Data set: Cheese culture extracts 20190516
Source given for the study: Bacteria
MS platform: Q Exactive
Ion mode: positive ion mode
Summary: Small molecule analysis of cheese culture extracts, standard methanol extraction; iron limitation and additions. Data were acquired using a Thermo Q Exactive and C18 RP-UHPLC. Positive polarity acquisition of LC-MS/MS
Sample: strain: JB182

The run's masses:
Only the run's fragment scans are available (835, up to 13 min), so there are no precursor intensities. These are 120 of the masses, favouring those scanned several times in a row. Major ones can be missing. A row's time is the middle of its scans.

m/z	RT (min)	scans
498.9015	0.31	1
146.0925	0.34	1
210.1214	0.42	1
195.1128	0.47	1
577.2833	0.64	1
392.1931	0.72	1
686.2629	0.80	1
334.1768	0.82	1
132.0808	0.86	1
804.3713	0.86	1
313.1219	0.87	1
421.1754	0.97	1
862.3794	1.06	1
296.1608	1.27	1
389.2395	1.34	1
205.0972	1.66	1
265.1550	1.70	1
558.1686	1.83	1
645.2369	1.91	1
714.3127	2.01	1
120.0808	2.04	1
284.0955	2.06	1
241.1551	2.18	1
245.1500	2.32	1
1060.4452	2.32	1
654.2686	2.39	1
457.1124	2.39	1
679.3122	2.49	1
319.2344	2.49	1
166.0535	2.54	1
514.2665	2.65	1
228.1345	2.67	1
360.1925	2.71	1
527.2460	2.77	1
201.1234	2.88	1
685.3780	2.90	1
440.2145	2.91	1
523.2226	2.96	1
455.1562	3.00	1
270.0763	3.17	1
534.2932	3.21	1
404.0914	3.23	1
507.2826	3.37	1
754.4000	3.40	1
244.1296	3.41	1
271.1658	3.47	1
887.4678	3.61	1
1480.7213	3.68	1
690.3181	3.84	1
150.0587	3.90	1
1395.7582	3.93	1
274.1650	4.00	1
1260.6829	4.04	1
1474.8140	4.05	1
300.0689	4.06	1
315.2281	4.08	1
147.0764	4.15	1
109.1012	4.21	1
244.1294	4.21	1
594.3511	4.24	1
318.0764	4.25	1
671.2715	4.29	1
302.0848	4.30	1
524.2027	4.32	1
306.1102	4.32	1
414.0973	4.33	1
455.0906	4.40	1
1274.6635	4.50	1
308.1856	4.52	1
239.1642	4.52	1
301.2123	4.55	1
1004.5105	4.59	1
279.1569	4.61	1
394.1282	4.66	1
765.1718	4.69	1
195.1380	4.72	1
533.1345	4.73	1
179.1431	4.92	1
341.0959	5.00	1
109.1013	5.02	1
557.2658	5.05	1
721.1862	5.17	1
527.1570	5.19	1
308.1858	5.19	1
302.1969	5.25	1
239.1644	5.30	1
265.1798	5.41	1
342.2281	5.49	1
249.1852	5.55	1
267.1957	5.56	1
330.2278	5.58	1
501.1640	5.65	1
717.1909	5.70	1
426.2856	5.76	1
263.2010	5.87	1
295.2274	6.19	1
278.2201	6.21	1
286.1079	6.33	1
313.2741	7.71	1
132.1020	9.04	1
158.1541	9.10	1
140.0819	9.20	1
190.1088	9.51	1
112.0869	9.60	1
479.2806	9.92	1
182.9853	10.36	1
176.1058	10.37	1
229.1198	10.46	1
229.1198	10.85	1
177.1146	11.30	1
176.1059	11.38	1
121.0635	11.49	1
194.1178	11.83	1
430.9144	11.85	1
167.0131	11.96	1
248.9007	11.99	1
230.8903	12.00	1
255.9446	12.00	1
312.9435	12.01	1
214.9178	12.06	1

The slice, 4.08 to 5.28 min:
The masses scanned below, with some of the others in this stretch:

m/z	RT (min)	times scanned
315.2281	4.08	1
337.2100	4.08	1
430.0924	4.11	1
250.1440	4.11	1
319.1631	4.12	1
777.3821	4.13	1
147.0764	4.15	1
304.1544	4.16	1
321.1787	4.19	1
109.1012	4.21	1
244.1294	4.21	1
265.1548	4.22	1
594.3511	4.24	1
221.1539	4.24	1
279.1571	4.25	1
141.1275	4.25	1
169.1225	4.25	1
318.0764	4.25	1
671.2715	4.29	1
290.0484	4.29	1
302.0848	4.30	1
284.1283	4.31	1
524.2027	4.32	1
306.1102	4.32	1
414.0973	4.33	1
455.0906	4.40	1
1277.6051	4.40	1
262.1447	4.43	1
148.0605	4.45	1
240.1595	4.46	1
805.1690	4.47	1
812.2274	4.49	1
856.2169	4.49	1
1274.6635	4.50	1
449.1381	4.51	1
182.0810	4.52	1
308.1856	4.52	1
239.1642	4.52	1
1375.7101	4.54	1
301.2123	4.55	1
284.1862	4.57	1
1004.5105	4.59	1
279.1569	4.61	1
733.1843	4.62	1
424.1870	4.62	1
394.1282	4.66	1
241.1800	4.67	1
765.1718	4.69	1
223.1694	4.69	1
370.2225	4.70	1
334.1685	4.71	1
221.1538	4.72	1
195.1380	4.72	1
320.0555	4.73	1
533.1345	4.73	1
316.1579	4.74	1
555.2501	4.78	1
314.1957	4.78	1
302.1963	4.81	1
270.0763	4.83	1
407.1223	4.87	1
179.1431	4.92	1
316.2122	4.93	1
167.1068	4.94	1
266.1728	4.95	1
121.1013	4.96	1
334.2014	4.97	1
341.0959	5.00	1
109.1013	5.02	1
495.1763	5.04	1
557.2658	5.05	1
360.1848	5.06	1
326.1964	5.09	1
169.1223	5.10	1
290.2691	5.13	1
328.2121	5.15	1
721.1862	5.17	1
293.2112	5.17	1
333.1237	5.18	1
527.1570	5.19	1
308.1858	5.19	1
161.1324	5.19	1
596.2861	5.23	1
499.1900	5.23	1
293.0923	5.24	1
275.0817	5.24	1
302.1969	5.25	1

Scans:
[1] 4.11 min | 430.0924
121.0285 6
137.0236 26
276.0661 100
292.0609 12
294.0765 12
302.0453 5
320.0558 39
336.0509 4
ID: Formula candidates: C24H16NO7+, score 0.85; C16H20N3O9S+, score 0.13. Assuming C24H16NO7+: fragment formulas: 336.0509 C18H10NO6+, 320.0558 C18H10NO5+, 294.0765 C17H12NO4+, 292.0609 C17H10NO4+, 276.0661 C17H10NO3+, 137.0236 C7H5O3+, 121.0285 C7H5O2+. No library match.

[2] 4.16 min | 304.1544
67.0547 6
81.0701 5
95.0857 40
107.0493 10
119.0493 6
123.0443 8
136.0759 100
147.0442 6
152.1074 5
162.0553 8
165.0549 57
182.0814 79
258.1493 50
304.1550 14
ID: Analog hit: FA 12:2 amide of tyrosine | [M+H]+ | delta -56.0626 | -C4H8. So [M+H]+ of C17H21NO4. Most simply C4H8 fewer (shorter chain), position undetermined.
Assigned peaks:
67.0547 C5H7+
81.0701 C6H9+
95.0857 C7H11+
107.0493 C7H7O+
119.0493 C8H7O+
123.0443 C7H7O2+
136.0759 C8H10NO+
147.0442 C9H7O2+
152.1074 C9H14NO+
162.0553 C9H8NO2+
165.0549 C9H9O3+
182.0814 C9H12NO3+
258.1493 C16H20NO2+ (loss of CH2O2)
304.1550 C17H22NO4+ precursor

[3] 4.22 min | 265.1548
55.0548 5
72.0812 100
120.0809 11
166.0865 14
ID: [M+H]+ of C14H20N2O3; probably Valylphenylalanine, CC(C)C(N)C(=O)NC(Cc1ccccc1)C(=O)O or a near isomer. (p = 0.77). Likely class: Carboxylic acids and derivatives.
Assigned peaks:
55.0548 C4H7+
72.0812 C4H10N+
120.0809 C8H10N+
166.0865 C9H12NO2+ (loss of C5H9NO)

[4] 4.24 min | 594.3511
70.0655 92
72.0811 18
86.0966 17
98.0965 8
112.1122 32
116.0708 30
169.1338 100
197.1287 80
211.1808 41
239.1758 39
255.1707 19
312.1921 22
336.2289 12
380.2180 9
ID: Tentative composition C29H48N5O8+. (p = 0.62).
Assigned peaks:
70.0655 C4H8N+
72.0811 C4H10N+
86.0966 C5H12N+
98.0965 C6H12N+
112.1122 C7H14N+
116.0708 C5H10NO2+
169.1338 C9H17N2O+
197.1287 C10H17N2O2+
211.1808 C12H23N2O+
239.1758 C13H23N2O2+
255.1707 C13H23N2O3+
312.1921 C15H26N3O4+
336.2289 C18H30N3O3+
380.2180 C19H30N3O5+

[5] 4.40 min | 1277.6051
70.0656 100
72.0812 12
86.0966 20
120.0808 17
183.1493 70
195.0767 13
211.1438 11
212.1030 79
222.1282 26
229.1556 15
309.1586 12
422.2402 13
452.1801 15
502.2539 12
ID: Small ions: 120.0808 C8H10N+, 86.0966 C5H12N+, 72.0812 C4H10N+, 70.0656 C4H8N+. No formula scored well. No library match.

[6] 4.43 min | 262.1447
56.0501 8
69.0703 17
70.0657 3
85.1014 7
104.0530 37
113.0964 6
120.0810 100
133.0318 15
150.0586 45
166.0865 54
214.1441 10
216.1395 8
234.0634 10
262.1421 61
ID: Small ions: 120.0810 C8H10N+, 113.0964 C7H13O+, 85.1014 C6H13+, 69.0703 C5H9+, 56.0501 C3H6N+. No formula scored well. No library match.

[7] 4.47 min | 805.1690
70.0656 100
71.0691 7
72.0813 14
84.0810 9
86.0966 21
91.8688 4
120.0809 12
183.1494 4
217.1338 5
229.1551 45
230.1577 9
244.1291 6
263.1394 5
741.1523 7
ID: Small ions: 120.0809 C8H10N+, 86.0966 C5H12N+, 84.0810 C5H10N+, 72.0813 C4H10N+, 70.0656 C4H8N+. No formula scored well. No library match.

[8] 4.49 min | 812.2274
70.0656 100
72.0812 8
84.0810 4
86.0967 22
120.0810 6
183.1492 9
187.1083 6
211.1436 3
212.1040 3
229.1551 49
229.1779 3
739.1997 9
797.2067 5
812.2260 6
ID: Small ions: 120.0810 C8H10N+, 86.0967 C5H12N+, 72.0812 C4H10N+, 70.0656 C4H8N+. No formula scored well. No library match.

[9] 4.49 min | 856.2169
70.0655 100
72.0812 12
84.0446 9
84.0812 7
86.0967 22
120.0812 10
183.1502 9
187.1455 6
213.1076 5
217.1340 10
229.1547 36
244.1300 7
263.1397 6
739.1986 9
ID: Small ions: 120.0812 C8H10N+, 86.0967 C5H12N+, 84.0812 C5H10N+, 84.0446 C4H6NO+, 72.0812 C4H10N+, 70.0655 C4H8N+. No formula scored well. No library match.

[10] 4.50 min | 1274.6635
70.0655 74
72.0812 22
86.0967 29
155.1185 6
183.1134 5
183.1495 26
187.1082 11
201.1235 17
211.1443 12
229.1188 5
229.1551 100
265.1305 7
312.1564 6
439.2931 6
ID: Small ions: 155.1185 C8H15N2O+, 86.0967 C5H12N+, 72.0812 C4H10N+, 70.0655 C4H8N+. No formula scored well. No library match.

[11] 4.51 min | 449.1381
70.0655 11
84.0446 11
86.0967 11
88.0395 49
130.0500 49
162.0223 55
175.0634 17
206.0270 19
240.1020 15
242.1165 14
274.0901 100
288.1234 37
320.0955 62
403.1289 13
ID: Mass differences fit C5H7NO3 to 320.0955. Formula candidates: C21H25N2O7S+, score 0.84. The first would be C21H24N2O7S as [M+H]+. Assuming C21H25N2O7S+: fragments: 320.0955 C16H18NO4S+, 288.1234 C16H18NO4+, 274.0901 C15H16NO2S+, 240.1020 C15H14NO2+, 206.0270 C10H8NO2S+, 162.0223 C5H8NO3S+, 130.0500 C5H8NO3+, 88.0395 C3H6NO2+, 86.0967 C5H12N+, 84.0446 C4H6NO+, 70.0655 C4H8N+. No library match.

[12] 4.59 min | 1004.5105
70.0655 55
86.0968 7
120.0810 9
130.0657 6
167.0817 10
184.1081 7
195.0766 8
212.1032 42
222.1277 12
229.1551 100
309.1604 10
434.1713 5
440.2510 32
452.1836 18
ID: Small ions: 167.0817 C8H11N2O2+, 130.0657 C9H8N+, 120.0810 C8H10N+, 86.0968 C5H12N+, 70.0655 C4H8N+. No formula scored well. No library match.

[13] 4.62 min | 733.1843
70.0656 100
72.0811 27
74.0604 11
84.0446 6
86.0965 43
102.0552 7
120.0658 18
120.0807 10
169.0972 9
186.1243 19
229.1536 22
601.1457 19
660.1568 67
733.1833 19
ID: Small ions: 169.0972 C8H13N2O2+, 120.0807 C8H10N+, 120.0658 C4H10NO3+, 102.0552 C4H8NO2+, 86.0965 C5H12N+, 84.0446 C4H6NO+, 74.0604 C3H8NO+, 72.0811 C4H10N+, 70.0656 C4H8N+. No formula scored well. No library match.

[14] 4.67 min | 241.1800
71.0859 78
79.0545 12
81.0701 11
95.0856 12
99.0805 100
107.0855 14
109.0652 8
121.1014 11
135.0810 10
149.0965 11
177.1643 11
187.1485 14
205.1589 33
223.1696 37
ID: A weak lead: FA 14:2;O, C14H24O3, [M+H]+. (p = 0.57).
Assigned peaks:
71.0859 C5H11+
79.0545 C6H7+
81.0701 C6H9+
95.0856 C7H11+
99.0805 C6H11O+
107.0855 C8H11+
109.0652 C7H9O+
121.1014 C9H13+
177.1643 C13H21+ (loss of CH2O2 + H2O)
187.1485 C14H19+ (loss of 3 H2O)
205.1589 C14H21O+ (loss of 2 H2O)
223.1696 C14H23O2+ (loss of H2O)

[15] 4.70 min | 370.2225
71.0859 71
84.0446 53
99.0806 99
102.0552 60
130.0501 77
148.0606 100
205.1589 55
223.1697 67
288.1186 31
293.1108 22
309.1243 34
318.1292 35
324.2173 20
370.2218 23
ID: The ion is C19H32NO6+. (p = 0.99).
Assigned peaks:
71.0859 C5H11+
84.0446 C4H6NO+
99.0806 C6H11O+
102.0552 C4H8NO2+
130.0501 C5H8NO3+
148.0606 C5H10NO4+
205.1589 C14H21O+
223.1697 C14H23O2+
324.2173 C18H30NO4+ (loss of CH2O2)
370.2218 C19H32NO6+ precursor

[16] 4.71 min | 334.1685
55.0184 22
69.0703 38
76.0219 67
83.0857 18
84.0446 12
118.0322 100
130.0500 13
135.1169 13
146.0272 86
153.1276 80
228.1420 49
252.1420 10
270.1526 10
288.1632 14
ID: Ion C15H28NO5S+, likely [M+H]+ of C15H27NO5S; structure open. (p = 0.99).
Chance of each structure for C15H27NO5S [M+H]+:
0.11 CCCCCCCC(CC(=O)O)SCC(NC(C)=O)C(=O)O (in silico)
0.04 CCCCCCCC(O)CC(=O)SCC(NC(C)=O)C(=O)O (in silico)
0.85 not listed
Assigned peaks:
55.0184 C3H3O+
69.0703 C5H9+
76.0219 C2H6NS+
83.0857 C6H11+
84.0446 C4H6NO+
118.0322 C4H8NOS+
130.0500 C5H8NO3+
135.1169 C10H15+
146.0272 C5H8NO2S+
153.1276 C10H17O+
228.1420 C12H22NOS+
252.1420 C14H22NOS+
270.1526 C14H24NO2S+ (loss of CH2O2 + H2O)
288.1632 C14H26NO3S+ (loss of CH2O2)

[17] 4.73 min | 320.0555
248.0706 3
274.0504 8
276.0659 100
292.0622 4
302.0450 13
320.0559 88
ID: Ion C18H10NO5+, likely [M+H]+ of C18H9NO5; structure open. (p = 0.86).
Assigned peaks:
276.0659 C17H10NO3+ (loss of CO2)
320.0559 C18H10NO5+ precursor

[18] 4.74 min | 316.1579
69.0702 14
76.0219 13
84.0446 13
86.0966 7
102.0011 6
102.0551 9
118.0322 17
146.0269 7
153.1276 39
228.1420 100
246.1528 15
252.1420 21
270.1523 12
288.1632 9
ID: Comes out with scan 16, and together they fit one molecule, C15H27NO5S, as [M+H]+ there and [M+H-H2O]+ here. The ion is then C15H26NO4S+.
Assigned peaks:
69.0702 C5H9+
76.0219 C2H6NS+
84.0446 C4H6NO+
86.0966 C5H12N+
102.0011 C3H4NOS+
102.0551 C4H8NO2+
118.0322 C4H8NOS+
146.0269 C5H8NO2S+
153.1276 C10H17O+
228.1420 C12H22NOS+ (loss of C3H4O3)
246.1528 C12H24NO2S+ (loss of C3H2O2)
252.1420 C14H22NOS+ (loss of CH2O2 + H2O)
270.1523 C14H24NO2S+ (loss of CH2O2)
288.1632 C14H26NO3S+ (loss of CO)

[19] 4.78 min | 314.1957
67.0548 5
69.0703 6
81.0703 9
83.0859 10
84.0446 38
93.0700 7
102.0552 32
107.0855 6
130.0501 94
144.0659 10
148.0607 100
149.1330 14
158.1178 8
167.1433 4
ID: The ion is C16H28NO5+. (p = 0.99).
Assigned peaks:
67.0548 C5H7+
69.0703 C5H9+
81.0703 C6H9+
83.0859 C6H11+
84.0446 C4H6NO+
93.0700 C7H9+
102.0552 C4H8NO2+
107.0855 C8H11+
130.0501 C5H8NO3+
144.0659 C6H10NO3+
148.0607 C5H10NO4+
149.1330 C11H17+
158.1178 C8H16NO2+

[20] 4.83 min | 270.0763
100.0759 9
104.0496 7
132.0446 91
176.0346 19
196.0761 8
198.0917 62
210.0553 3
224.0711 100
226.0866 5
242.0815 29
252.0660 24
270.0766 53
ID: The ion is C15H12NO4+. (p = 1.00).
Assigned peaks:
104.0496 C7H6N+
132.0446 C8H6NO+
176.0346 C9H6NO3+ (loss of C6H6O)
196.0761 C13H10NO+ (loss of C2H2O3)
198.0917 C13H12NO+ (loss of C2O3)
224.0711 C14H10NO2+ (loss of CH2O2)
226.0866 C14H12NO2+ (loss of CO2)
242.0815 C14H12NO3+ (loss of CO)
252.0660 C15H10NO3+ (loss of H2O)
270.0766 C15H12NO4+ precursor

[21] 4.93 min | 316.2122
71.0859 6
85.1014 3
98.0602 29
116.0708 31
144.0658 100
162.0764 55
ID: aminoadipic-acid-C10:0, C16H29NO5, [M+H]+, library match (level 2). SMILES CCCCCCCCCC(=O)NC(CCCC(=O)O)C(=O)O.
Assigned peaks:
71.0859 C5H11+ (*CCCCC)
85.1014 C6H13+ (*CCCCCC)
98.0602 C5H8NO+
116.0708 C5H10NO2+
144.0658 C6H10NO3+
162.0764 C6H12NO4+ (*NC(CCCC(=O)O)C(=O)O)

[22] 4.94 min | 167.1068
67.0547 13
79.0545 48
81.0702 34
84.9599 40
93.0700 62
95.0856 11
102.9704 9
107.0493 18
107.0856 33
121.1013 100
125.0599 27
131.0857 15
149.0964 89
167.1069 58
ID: The ion is C10H15O2+. (p = 1.00).
Assigned peaks:
67.0547 C5H7+
79.0545 C6H7+ (loss of C4H8O2)
81.0702 C6H9+ (loss of C4H6O2)
93.0700 C7H9+ (loss of C3H6O2)
95.0856 C7H11+ (loss of C3H4O2)
107.0493 C7H7O+ (loss of C3H8O)
107.0856 C8H11+ (loss of C2H4O2)
121.1013 C9H13+ (loss of CH2O2)
125.0599 C7H9O2+ (loss of C3H6)
131.0857 C10H11+ (loss of 2 H2O)
149.0964 C10H13O+ (loss of H2O)
167.1069 C10H15O2+ precursor

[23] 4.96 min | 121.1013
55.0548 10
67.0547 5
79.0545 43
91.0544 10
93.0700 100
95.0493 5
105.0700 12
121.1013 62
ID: The ion is C9H13+. (p = 1.00).
Assigned peaks:
55.0548 C4H7+ (loss of C5H6)
67.0547 C5H7+ (loss of C4H6)
79.0545 C6H7+ (loss of C3H6)
91.0544 C7H7+ (loss of C2H6)
93.0700 C7H9+ (loss of C2H4)
105.0700 C8H9+ (loss of CH4)
121.1013 C9H13+ precursor

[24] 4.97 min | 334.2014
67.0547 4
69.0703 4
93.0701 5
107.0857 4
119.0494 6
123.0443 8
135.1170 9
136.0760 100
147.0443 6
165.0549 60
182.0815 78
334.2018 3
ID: Ion C19H28NO4+, likely [M+H]+ of C19H27NO4; structure open. (p = 0.98).
Assigned peaks:
67.0547 C5H7+
69.0703 C5H9+
93.0701 C7H9+
119.0494 C8H7O+
123.0443 C7H7O2+
135.1170 C10H15+
136.0760 C8H10NO+
147.0443 C9H7O2+
165.0549 C9H9O3+
182.0815 C9H12NO3+
334.2018 C19H28NO4+ precursor

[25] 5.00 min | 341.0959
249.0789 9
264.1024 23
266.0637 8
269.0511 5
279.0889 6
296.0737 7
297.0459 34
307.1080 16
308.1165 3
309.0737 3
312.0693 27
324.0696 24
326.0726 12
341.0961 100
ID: Ion C18H17N2O3S+, likely [M+H]+ of C18H16N2O3S; structure open. (p = 0.84).
Assigned peaks:
249.0789 C16H11NO2+•
264.1024 C17H14NO2+ (loss of CH3NOS)
266.0637 C16H12NOS+ (loss of C2H5NO2)
269.0511 C15H11NO2S+•
279.0889 C17H13NO3+•
296.0737 C17H14NO2S+ (loss of CH3NO)
297.0459 C16H11NO3S+•
307.1080 C18H15N2O3+ (loss of H2S)
312.0693 C17H14NO3S+ (loss of CH3N)
324.0696 C18H14NO3S+ (loss of NH3)
326.0726 C17H14N2O3S+•
341.0961 C18H17N2O3S+ precursor

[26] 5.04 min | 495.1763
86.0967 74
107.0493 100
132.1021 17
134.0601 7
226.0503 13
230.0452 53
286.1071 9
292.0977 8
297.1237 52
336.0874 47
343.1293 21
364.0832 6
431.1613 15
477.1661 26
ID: Tentative composition C26H27N2O8+. (p = 0.54).
Assigned peaks:
86.0967 C5H12N+
107.0493 C7H7O+
132.1021 C6H14NO2+
134.0601 C8H8NO+
226.0503 C13H8NO3+
230.0452 C12H8NO4+
286.1071 C16H16NO4+
292.0977 C18H14NO3+
297.1237 C17H17N2O3+
336.0874 C19H14NO5+
343.1293 C18H19N2O5+
364.0832 C20H14NO6+
431.1613 C25H23N2O5+ (loss of CH2O2 + H2O)
477.1661 C26H25N2O7+ (loss of H2O)

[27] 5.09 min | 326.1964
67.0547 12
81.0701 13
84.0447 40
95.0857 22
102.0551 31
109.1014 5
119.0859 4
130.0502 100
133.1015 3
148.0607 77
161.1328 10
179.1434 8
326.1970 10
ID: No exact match. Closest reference: 3-hydroxylauroyl glutamic acid, CCCCCCCCCC(O)CC(=O)NC(CCC(=O)O)C(=O)O ([M+H-H2O]+ 328.2118), shifted by -2.0157 (-H2). Ion formula C17H28NO5+.
Assigned peaks:
67.0547 C5H7+
81.0701 C6H9+
84.0447 C4H6NO+
95.0857 C7H11+
102.0551 C4H8NO2+
109.1014 C8H13+
119.0859 C9H11+
130.0502 C5H8NO3+
133.1015 C10H13+
148.0607 C5H10NO4+
161.1328 C12H17+
179.1434 C12H19O+
326.1970 C17H28NO5+ precursor

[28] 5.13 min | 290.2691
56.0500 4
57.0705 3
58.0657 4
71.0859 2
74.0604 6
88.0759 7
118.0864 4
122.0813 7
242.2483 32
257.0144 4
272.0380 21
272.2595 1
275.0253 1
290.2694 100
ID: The ion is C16H36NO3+. (p = 0.99). Likely class: Organonitrogen compounds.
Chance of each structure for C16H35NO3 [M+H]+:
0.49 N,N-bis(2-hydroxyethyl)dodecan-1-amine oxide, CCCCCCCCCCCC[N+]([O-])(CCO)CCO
0.51 not listed
Assigned peaks:
56.0500 C3H6N+
57.0705 C4H9+
58.0657 C3H8N+
71.0859 C5H11+
74.0604 C3H8NO+
88.0759 C4H10NO+
118.0864 C5H12NO2+
122.0813 C4H12NO3+
242.2483 C15H32NO+ (loss of CH4O2)
272.2595 C16H34NO2+ (loss of H2O)
290.2694 C16H36NO3+ precursor

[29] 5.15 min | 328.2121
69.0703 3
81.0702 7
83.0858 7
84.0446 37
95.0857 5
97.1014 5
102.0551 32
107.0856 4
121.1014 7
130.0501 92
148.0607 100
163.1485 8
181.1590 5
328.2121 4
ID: The ion is C17H30NO5+. (p = 0.99). Likely class: Carboxylic acids and derivatives.
Assigned peaks:
81.0702 C6H9+
83.0858 C6H11+
84.0446 C4H6NO+
95.0857 C7H11+
97.1014 C7H13+
102.0551 C4H8NO2+
107.0856 C8H11+
121.1014 C9H13+
130.0501 C5H8NO3+
148.0607 C5H10NO4+
163.1485 C12H19+
181.1590 C12H21O+
328.2121 C17H30NO5+ precursor

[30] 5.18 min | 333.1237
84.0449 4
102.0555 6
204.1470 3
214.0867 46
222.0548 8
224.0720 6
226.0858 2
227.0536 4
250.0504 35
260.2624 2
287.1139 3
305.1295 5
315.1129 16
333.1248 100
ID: The ion is C20H17N2O3+. (p = 0.91).
Assigned peaks:
84.0449 C4H6NO+
102.0555 C4H8NO2+
214.0867 C13H12NO2+
222.0548 C14H8NO2+
224.0720 C14H10NO2+
226.0858 C14H12NO2+
250.0504 C15H8NO3+ (loss of C5H9N)
305.1295 C19H17N2O2+ (loss of CO)
315.1129 C20H15N2O2+ (loss of H2O)
333.1248 C20H17N2O3+ precursor

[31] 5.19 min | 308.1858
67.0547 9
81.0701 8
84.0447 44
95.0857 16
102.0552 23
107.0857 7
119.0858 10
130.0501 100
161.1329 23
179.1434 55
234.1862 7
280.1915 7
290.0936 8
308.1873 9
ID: The ion is C17H26NO4+. (p = 1.00).
Assigned peaks:
67.0547 C5H7+
81.0701 C6H9+
84.0447 C4H6NO+
95.0857 C7H11+
102.0552 C4H8NO2+
107.0857 C8H11+
119.0858 C9H11+
130.0501 C5H8NO3+
161.1329 C12H17+
179.1434 C12H19O+
234.1862 C15H24NO+ (loss of C2H2O3)
280.1915 C16H26NO3+ (loss of CO)
308.1873 C17H26NO4+ precursor

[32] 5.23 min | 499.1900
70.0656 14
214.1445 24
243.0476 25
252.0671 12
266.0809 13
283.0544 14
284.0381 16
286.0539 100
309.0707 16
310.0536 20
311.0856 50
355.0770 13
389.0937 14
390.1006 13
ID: Small ions: 70.0656 C4H8N+. Formula candidates: C26H31N2O6S+, score 0.45. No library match.

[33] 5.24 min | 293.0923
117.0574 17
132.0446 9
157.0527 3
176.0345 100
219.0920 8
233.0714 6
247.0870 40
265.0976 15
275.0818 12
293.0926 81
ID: Ion C17H13N2O3+, likely [M+H]+ of C17H12N2O3; structure open. (p = 0.98).
Assigned peaks:
117.0574 C8H7N+•
132.0446 C8H6NO+
176.0345 C9H6NO3+
219.0920 C15H11N2+ (loss of C2H2O3)
233.0714 C15H9N2O+ (loss of C2H4O2)
247.0870 C16H11N2O+ (loss of CH2O2)
265.0976 C16H13N2O2+ (loss of CO)
275.0818 C17H11N2O2+ (loss of H2O)
293.0926 C17H13N2O3+ precursor

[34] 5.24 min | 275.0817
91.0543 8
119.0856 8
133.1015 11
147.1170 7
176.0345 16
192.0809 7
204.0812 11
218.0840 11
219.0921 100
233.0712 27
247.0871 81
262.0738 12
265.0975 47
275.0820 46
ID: Elutes with scan 33, and the two masses fit one molecule, C17H12N2O3, as [M+H]+ there and [M+H-H2O]+ here. So this ion is probably C17H11N2O2+.
Assigned peaks:
192.0809 C14H10N+ (loss of C3HNO2)
204.0812 C15H10N+ (loss of C2HNO2)
218.0840 C15H10N2+•
219.0921 C15H11N2+ (loss of C2O2)
233.0712 C15H9N2O+ (loss of C2H2O)
247.0871 C16H11N2O+ (loss of CO)
262.0738 C16H10N2O2+•
275.0820 C17H11N2O2+ precursor

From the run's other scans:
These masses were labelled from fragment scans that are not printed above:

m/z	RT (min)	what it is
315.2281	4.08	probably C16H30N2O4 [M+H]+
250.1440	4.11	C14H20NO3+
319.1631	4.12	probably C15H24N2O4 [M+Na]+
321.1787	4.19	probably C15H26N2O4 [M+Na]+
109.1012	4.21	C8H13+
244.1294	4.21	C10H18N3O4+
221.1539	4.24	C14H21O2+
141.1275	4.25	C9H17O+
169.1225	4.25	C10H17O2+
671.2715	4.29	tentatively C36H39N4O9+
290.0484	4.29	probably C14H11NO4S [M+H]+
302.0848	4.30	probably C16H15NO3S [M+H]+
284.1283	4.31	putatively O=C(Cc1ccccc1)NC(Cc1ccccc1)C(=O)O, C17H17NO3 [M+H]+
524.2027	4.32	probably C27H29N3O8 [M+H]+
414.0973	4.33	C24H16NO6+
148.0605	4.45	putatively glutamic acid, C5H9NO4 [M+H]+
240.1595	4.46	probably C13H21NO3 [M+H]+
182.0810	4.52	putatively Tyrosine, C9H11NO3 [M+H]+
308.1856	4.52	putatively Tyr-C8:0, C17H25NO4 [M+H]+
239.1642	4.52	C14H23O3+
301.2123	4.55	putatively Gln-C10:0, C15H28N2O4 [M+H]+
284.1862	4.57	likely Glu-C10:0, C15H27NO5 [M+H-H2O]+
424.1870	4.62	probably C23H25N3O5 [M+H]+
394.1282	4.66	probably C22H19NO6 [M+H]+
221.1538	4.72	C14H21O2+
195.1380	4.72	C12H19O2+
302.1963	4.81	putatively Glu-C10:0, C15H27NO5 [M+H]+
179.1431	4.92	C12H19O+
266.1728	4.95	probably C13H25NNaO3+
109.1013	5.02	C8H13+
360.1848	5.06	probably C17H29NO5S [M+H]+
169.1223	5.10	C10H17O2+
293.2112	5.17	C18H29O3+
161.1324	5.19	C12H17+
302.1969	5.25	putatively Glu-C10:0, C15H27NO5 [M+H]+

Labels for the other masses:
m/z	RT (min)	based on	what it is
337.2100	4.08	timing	probably [M+Na]+ of the molecule that gives 315.2281 (C16H30N2O4)
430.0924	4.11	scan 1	no label
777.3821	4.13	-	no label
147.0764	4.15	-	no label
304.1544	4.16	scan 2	probably C17H21NO4 [M+H]+
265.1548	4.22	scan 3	likely Valylphenylalanine or an isomer, C14H20N2O3 [M+H]+
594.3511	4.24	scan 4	tentatively C29H48N5O8+
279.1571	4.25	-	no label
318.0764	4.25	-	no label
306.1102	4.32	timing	probably [M+Na]+ of the molecule that gives 284.1283 (putatively O=C(Cc1ccccc1)NC(Cc1ccccc1)C(=O)O)
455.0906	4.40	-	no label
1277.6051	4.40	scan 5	no label
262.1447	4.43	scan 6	no label
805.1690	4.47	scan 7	no label
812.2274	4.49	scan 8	no label
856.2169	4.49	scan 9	no label
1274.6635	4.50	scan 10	no label
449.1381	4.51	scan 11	no label
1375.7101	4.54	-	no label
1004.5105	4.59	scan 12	no label
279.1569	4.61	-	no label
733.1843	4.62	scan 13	no label
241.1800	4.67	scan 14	tentatively FA 14:2;O, C14H24O3 [M+H]+
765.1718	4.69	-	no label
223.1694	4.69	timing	probably [M+H-H2O]+ of the molecule that gives 241.1800 (tentatively FA 14:2;O)
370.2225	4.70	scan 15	C19H32NO6+
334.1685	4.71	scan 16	probably C15H27NO5S [M+H]+
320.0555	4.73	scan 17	probably C18H9NO5 [M+H]+
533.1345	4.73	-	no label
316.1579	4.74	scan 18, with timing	probably [M+H-H2O]+ of the molecule that gives 334.1685 (C15H27NO5S)
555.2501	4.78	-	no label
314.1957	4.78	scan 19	C16H28NO5+
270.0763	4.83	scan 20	C15H12NO4+
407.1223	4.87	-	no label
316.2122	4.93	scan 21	putatively aminoadipic-acid-C10:0, C16H29NO5 [M+H]+
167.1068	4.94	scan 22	C10H15O2+
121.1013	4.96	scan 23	C9H13+
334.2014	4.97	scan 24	probably C19H27NO4 [M+H]+
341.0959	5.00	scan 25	probably C18H16N2O3S [M+H]+
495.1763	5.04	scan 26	tentatively C26H27N2O8+
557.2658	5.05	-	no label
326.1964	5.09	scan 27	C17H28NO5+
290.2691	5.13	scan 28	C16H36NO3+
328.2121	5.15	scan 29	C17H30NO5+
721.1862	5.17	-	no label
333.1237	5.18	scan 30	C20H17N2O3+
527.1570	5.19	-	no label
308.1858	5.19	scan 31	C17H26NO4+
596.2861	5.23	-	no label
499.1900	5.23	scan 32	no label
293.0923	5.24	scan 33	probably C17H12N2O3 [M+H]+
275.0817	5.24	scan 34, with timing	probably [M+H-H2O]+ of the molecule that gives 293.0923 (C17H12N2O3)

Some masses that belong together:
- At 4.08 min, 2 masses probably come from one molecule, C16H30N2O4: 315.2281 [M+H]+ and 337.2100 [M+Na]+.
- At 4.31 min, 2 masses probably come from one molecule, putatively O=C(Cc1ccccc1)NC(Cc1ccccc1)C(=O)O (C17H17NO3): 284.1283 [M+H]+ and 306.1102 [M+Na]+.
- At 4.67 min, 2 masses probably come from one molecule, tentatively FA 14:2;O (C14H24O3): 241.1800 [M+H]+ and 223.1694 [M+H-H2O]+.
- At 4.71 min, 2 masses probably come from one molecule, C15H27NO5S: 334.1685 [M+H]+ and 316.1579 [M+H-H2O]+.
- At 5.24 min, 2 masses probably come from one molecule, C17H12N2O3: 293.0923 [M+H]+ and 275.0817 [M+H-H2O]+.